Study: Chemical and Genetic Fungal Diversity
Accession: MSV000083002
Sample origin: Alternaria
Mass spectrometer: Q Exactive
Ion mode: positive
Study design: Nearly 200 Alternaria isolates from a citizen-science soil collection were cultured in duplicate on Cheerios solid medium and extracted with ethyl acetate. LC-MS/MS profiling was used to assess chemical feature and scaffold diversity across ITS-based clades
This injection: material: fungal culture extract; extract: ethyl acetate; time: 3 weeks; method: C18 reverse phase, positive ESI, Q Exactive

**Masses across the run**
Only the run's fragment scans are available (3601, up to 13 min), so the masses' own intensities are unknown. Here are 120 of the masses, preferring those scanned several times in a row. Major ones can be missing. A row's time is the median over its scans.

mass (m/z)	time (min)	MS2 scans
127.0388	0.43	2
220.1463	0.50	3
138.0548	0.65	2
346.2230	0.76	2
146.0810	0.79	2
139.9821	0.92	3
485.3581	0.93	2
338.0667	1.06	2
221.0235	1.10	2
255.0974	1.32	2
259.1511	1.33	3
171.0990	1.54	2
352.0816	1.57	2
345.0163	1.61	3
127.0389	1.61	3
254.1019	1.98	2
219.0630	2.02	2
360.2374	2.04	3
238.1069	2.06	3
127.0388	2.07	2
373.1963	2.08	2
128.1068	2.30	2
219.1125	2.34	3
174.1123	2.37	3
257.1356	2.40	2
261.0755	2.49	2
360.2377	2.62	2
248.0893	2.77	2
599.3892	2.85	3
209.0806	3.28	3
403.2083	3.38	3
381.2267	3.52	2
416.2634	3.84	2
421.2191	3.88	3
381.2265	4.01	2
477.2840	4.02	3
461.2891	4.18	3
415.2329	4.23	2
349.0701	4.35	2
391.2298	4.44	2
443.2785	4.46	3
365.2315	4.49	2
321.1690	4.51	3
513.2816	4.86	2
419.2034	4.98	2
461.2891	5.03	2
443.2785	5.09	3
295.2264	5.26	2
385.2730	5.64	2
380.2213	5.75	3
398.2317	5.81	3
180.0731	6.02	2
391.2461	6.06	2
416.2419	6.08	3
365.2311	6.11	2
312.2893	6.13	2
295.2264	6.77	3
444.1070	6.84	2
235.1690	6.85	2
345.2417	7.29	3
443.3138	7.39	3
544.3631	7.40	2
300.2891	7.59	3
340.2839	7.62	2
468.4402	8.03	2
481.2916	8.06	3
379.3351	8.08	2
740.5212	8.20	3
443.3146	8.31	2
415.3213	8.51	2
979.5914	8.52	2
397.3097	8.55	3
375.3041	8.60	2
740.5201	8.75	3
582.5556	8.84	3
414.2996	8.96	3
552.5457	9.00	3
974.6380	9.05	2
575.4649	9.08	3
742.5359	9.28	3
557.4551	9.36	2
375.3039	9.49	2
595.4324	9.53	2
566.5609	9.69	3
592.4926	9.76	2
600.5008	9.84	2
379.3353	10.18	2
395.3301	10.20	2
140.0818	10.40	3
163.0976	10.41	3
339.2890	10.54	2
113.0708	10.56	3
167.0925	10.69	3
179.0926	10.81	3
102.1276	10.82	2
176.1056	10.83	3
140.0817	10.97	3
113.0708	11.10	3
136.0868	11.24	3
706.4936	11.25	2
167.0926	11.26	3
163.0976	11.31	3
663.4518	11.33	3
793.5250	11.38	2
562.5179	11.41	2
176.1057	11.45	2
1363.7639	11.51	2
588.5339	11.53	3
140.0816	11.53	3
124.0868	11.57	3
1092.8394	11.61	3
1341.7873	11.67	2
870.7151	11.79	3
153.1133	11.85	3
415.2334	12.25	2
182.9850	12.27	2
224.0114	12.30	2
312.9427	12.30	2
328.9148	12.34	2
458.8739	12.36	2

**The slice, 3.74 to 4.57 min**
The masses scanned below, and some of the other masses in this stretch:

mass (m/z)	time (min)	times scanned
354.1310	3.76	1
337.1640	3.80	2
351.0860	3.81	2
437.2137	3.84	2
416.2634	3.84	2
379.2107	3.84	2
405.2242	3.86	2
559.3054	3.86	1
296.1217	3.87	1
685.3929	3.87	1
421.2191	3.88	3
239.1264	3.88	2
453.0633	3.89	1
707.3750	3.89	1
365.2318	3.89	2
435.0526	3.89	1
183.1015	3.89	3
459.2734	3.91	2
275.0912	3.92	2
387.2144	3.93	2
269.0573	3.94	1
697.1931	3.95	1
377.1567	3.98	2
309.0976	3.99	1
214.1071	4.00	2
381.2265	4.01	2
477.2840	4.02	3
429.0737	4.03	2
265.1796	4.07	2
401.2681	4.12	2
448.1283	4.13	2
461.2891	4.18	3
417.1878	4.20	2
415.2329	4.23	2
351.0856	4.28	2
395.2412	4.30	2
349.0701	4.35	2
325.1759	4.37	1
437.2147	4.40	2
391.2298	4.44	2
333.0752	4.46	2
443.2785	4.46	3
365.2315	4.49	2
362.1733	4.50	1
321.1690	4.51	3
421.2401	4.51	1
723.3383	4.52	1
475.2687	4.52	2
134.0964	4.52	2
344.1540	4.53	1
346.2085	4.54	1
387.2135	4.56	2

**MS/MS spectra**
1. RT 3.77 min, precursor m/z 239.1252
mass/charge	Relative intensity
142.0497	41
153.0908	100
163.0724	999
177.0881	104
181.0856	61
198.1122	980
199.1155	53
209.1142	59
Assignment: Tentative composition C11H20NaO4+. Another ion of the same compound would help confirm this. Estimated probability 0.88.
Fragment ions:
153.0908 C9H13O2+
163.0724 C8H12NaO2+ (loss of C3H8O2)
177.0881 C9H14NaO2+ (loss of C2H6O2)
209.1142 C10H18NaO3+ (loss of CH2O)

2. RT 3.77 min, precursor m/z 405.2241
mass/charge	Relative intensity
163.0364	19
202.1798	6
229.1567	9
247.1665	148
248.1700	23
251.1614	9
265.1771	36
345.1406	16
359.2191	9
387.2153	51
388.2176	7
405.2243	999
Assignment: Ion C21H34NaO6+, likely [M+Na]+ of C21H34O6; structure open. Estimated probability 0.88.
Structure candidates for C21H34O6 [M+Na]+, most likely first:
BCA 6, CC(CCC(O)C(C)(C)O)C1=CCC(C)(O)C1CC1=C(O)C(O)CCC1=O 0.10
Bicycloalternarene B, CC(=CCCC(C)(O)C1CC2=C(CCC(O)C2=O)O1)CCC(O)C(C)(C)O 0.05
Bicycloalternarene A, CC(C)=CCCC(C)(O)C(O)CCC(C)(O)C1CC2=C(CCC(O)C2=O)O1 0.04
none of these 0.81
Fragment ions:
163.0364 C7H8NaO3+
229.1567 C14H22NaO+ (loss of C7H12O5)
247.1665 C14H24NaO2+ (loss of C7H10O4)
251.1614 C13H24NaO3+ (loss of C8H10O3)
265.1771 C14H26NaO3+ (loss of C7H8O3)
359.2191 C20H32NaO4+ (loss of CH2O2)
405.2243 C21H34NaO6+ (precursor)

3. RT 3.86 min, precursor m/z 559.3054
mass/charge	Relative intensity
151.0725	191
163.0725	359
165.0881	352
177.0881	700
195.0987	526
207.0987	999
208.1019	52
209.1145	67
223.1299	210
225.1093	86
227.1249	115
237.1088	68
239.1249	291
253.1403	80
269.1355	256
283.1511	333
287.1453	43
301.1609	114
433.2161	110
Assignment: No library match. Formula: undetermined.

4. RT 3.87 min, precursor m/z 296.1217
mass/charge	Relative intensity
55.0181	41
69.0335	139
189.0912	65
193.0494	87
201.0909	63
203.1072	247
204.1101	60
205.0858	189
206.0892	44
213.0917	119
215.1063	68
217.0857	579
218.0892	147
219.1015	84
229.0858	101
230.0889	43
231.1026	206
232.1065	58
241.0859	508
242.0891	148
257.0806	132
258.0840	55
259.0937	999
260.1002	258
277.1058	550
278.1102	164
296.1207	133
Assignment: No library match. Formula: undetermined. Neutral losses: 2 H2O to 260.1002. Fragments with one fitting formula: 69.0335 C4H5O+.

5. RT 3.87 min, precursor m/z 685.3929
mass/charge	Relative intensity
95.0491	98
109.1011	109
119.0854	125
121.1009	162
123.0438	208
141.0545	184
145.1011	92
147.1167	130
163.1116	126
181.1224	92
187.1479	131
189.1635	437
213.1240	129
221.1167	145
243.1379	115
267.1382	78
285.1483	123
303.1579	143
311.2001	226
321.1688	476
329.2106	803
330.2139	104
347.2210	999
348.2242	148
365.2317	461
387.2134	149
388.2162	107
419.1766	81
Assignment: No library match. Formula: undetermined. Fragments with one fitting formula: 163.1116 C11H15O+, 147.1167 C11H15+, 145.1011 C11H13+, 141.0545 C7H9O3+, 123.0438 C7H7O2+, 119.0854 C9H11+, 109.1011 C8H13+, 95.0491 C6H7O+.

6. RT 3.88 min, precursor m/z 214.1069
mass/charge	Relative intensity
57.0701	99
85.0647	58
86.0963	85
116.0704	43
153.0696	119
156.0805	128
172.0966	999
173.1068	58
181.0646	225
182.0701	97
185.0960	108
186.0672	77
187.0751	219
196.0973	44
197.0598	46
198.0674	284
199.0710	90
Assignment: Composition C10H16NO4+; not identified further. A better scan would help confirm this.

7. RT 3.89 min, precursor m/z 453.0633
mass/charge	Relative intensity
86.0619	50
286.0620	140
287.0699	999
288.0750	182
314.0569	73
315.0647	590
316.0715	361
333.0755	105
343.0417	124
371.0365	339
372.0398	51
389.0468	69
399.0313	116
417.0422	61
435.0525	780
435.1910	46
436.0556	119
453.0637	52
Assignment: Ion C23H17O8S+, likely [M+H]+ of C23H16O8S; structure open. Estimated probability 0.78.
Fragment ions:
286.0620 C19H10O3+•
287.0699 C19H11O3+ (loss of C4H6O5S)
315.0647 C20H11O4+ (loss of C3H6O4S)
333.0755 C20H13O5+ (loss of C3H4O3S)
343.0417 C21H11O3S+ (loss of C2H6O5)
389.0468 C22H13O5S+ (loss of CH2O2 + H2O)
417.0422 C23H13O6S+ (loss of 2 H2O)
435.0525 C23H15O7S+ (loss of H2O)
453.0637 C23H17O8S+ (precursor)

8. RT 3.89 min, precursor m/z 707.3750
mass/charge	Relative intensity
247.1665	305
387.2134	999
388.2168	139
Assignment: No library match. Ranked ion formulas (unconfirmed): C39H56NaO10+, score 0.54. The first would be C39H56O10 as [M+Na]+. Under C39H56NaO10+: fragments: 387.2134 C21H32NaO5+, 247.1665 C14H24NaO2+.

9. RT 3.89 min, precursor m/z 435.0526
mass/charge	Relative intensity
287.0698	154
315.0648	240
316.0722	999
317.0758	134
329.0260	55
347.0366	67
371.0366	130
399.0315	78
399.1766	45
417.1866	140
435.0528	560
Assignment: Appears at about the same time as scan 7, and the two masses fit one molecule, C23H16O8S, as [M+H]+ there and [M+H-H2O]+ here. That would make the ion C23H15O7S+.
Fragment ions:
287.0698 C19H11O3+ (loss of C4H4O4S)
315.0648 C20H11O4+ (loss of C3H4O3S)
316.0722 C20H12O4+•
347.0366 C20H11O4S+ (loss of C3H4O3)
435.0528 C23H15O7S+ (precursor)

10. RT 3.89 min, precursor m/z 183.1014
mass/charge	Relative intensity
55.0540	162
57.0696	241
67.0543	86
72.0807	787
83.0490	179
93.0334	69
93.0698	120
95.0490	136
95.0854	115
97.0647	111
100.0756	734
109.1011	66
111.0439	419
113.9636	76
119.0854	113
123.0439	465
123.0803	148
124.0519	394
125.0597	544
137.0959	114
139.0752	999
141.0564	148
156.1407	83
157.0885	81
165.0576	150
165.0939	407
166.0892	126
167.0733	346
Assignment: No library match. Formula: undetermined. Neutral losses: CH2O2 to 137.0959, C2H4O2 to 123.0803, CH2O2 + H2O to 119.0854. Fragments with one fitting formula: 139.0752 C8H11O2+, 137.0959 C9H13O+, 125.0597 C7H9O2+, 123.0803 C8H11O+, 123.0439 C7H7O2+, 119.0854 C9H11+, 111.0439 C6H7O2+, 109.1011 C8H13+, 97.0647 C6H9O+, 95.0854 C7H11+, 95.0490 C6H7O+, 93.0698 C7H9+, 93.0334 C6H5O+, 83.0490 C5H7O+, 72.0807 C4H10N+, 67.0543 C5H7+, 57.0696 C4H9+, 55.0540 C4H7+.

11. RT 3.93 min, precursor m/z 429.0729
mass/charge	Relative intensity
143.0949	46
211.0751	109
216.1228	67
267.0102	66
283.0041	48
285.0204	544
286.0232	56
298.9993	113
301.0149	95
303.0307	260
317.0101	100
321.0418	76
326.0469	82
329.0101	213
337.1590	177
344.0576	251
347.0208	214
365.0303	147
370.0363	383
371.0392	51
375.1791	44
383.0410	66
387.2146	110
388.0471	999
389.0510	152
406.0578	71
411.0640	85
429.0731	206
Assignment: Tentative composition C20H17N2O7S+. A better scan would help confirm this. Estimated probability 0.53.
Fragment ions:
285.0204 C15H9O4S+ (loss of C5H8N2O3)
317.0101 C15H9O6S+ (loss of C5H8N2O)
321.0418 C15H13O6S+ (loss of C5H4N2O)
326.0469 C17H12NO4S+ (loss of C3H5NO3)
329.0101 C16H9O6S+ (loss of C4H8N2O)
344.0576 C17H14NO5S+ (loss of C3H3NO2)
347.0208 C16H11O7S+ (loss of C4H6N2)
370.0363 C18H12NO6S+ (loss of C2H5NO)
388.0471 C18H14NO7S+ (loss of C2H3N)
411.0640 C20H15N2O6S+ (loss of H2O)
429.0731 C20H17N2O7S+ (precursor)

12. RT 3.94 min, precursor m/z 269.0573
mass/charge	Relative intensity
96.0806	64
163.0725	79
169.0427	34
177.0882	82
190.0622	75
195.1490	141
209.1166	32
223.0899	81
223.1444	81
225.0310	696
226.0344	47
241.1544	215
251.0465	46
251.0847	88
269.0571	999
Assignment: Ion C13H14ClO4+, likely [M+H]+ of C13H13ClO4; structure open. Estimated probability 0.92. Likely class: Benzopyrans. A better scan would help confirm this.
Structure candidates for C13H13ClO4 [M+H]+, most likely first:
Cc1cc(O)c2c(=O)cc(CC(C)O)oc2c1Cl 0.19
Cc1cc(O)c(Cl)c2oc(CC(C)O)cc(=O)c12 (in silico) 0.03
none of these 0.78
Fragment ions:
190.0622 C11H10O3+•
225.0310 C11H10ClO3+ (loss of C2H4O)
251.0465 C13H12ClO3+ (loss of H2O)
269.0571 C13H14ClO4+ (precursor)

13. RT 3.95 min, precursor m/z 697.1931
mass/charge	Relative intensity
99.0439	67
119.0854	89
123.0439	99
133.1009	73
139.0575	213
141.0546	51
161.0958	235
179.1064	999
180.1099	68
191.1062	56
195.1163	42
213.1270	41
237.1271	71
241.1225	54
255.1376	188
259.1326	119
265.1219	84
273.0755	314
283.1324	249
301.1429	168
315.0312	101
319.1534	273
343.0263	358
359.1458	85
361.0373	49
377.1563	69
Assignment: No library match. Formula: undetermined. Fragments with one fitting formula: 141.0546 C7H9O3+, 133.1009 C10H13+, 123.0439 C7H7O2+, 119.0854 C9H11+, 99.0439 C5H7O2+.

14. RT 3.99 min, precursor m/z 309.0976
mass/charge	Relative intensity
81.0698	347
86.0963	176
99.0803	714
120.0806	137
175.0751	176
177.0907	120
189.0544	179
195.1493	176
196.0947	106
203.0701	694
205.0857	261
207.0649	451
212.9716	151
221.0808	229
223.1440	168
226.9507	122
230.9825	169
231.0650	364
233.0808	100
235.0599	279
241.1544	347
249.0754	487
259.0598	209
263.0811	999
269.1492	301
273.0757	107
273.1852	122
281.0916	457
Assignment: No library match. Formula: undetermined. Neutral losses: 2 H2O to 273.0757. Fragments with one fitting formula: 120.0806 C8H10N+, 99.0803 C6H11O+, 86.0963 C5H12N+, 81.0698 C6H9+. Often a marker: 86.0963 (leucine or isoleucine immonium); isomers are possible.

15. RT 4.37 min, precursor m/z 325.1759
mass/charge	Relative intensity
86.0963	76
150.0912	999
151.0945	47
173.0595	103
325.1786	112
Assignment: Tentative composition C16H25N2O5+. This spectrum alone may not be enough to confirm it. Estimated probability 0.59.
Fragment ions:
86.0963 C5H12N+
150.0912 C9H12NO+ (loss of C7H13NO4)
173.0595 C11H9O2+
325.1786 C16H25N2O5+ (precursor)

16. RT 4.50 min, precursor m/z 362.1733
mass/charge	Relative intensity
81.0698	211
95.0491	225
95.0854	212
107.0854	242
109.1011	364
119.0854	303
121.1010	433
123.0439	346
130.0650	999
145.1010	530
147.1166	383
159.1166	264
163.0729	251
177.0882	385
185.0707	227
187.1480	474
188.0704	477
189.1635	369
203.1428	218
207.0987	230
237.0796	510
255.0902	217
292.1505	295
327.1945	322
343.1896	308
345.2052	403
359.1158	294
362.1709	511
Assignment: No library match. Formula: undetermined. Fragments with one fitting formula: 159.1166 C12H15+, 147.1166 C11H15+, 145.1010 C11H13+, 130.0650 C9H8N+, 123.0439 C7H7O2+, 119.0854 C9H11+, 109.1011 C8H13+, 107.0854 C8H11+, 95.0854 C7H11+, 95.0491 C6H7O+, 81.0698 C6H9+. Often a marker: 130.0650 (indole methylene); isomers are possible.

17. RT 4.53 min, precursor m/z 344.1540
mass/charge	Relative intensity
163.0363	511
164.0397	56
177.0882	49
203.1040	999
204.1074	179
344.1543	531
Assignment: Tentative composition C18H24NaO5+. The selected precursor is its M+1 isotope peak. Estimated probability 0.67.

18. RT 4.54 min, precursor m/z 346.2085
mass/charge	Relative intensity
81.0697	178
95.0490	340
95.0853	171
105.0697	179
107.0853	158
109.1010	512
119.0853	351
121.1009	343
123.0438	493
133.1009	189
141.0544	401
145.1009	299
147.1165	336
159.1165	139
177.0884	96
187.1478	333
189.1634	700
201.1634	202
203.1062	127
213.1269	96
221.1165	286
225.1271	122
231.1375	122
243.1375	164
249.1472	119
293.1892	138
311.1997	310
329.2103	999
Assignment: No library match. Formula: undetermined. Fragments with one fitting formula: 159.1165 C12H15+, 147.1165 C11H15+, 145.1009 C11H13+, 141.0544 C7H9O3+, 133.1009 C10H13+, 123.0438 C7H7O2+, 119.0853 C9H11+, 109.1010 C8H13+, 107.0853 C8H11+, 105.0697 C8H9+, 95.0853 C7H11+, 95.0490 C6H7O+, 81.0697 C6H9+.

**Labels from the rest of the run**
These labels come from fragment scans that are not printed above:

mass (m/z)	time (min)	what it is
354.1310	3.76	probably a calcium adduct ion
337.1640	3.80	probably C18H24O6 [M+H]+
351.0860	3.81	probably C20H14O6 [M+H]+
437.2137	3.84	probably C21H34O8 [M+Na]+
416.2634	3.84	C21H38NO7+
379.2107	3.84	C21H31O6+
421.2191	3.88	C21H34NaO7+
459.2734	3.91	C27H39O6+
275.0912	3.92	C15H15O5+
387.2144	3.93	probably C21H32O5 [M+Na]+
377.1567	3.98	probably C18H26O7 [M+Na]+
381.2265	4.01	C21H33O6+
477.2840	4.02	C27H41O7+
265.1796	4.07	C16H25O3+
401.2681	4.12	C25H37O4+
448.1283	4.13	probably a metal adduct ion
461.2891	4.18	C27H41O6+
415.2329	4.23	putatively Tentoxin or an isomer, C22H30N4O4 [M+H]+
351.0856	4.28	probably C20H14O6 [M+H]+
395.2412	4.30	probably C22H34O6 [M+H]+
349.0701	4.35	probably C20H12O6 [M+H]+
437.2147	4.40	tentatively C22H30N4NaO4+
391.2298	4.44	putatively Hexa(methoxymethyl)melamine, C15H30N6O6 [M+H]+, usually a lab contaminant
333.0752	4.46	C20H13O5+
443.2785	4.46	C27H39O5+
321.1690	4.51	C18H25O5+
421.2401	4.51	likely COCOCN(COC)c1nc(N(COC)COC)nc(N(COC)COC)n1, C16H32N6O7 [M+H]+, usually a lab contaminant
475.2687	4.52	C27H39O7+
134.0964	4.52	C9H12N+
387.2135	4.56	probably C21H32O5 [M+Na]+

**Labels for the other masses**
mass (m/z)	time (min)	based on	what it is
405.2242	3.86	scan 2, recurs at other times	probably C21H34O6 [M+Na]+ (perhaps background, or a peak's tail)
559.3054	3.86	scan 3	unlabelled
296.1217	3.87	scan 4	unlabelled
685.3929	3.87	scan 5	unlabelled
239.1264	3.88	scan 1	tentatively C11H20NaO4+
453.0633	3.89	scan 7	probably C23H16O8S [M+H]+
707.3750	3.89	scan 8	unlabelled
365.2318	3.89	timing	probably [M+H]+ of the molecule that gives 387.2144 (C21H32O5)
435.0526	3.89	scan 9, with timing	probably [M+H-H2O]+ of the molecule that gives 453.0633 (C23H16O8S)
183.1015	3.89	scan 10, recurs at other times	unlabelled (perhaps background, or a peak's tail)
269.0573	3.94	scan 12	probably C13H13ClO4 [M+H]+
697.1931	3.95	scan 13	unlabelled
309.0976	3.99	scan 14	unlabelled
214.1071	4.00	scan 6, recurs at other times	probably C10H16NO4+ (perhaps background, or a peak's tail)
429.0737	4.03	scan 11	tentatively C20H17N2O7S+
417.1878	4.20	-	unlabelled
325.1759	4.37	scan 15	tentatively C16H25N2O5+
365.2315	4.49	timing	probably [M+H]+ of the molecule that gives 387.2135 (C21H32O5)
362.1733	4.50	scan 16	unlabelled
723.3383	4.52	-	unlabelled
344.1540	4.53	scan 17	perhaps an isotope peak of C18H24NaO5+
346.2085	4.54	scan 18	unlabelled

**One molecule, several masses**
- At 3.89 min, 2 masses probably come from one molecule, C23H16O8S: 453.0633 [M+H]+ and 435.0526 [M+H-H2O]+.
- At 3.93 min, 2 masses probably come from one molecule, C21H32O5: 387.2144 [M+Na]+ and 365.2318 [M+H]+.
- At 4.56 min, 2 masses probably come from one molecule, C21H32O5: 387.2135 [M+Na]+ and 365.2315 [M+H]+.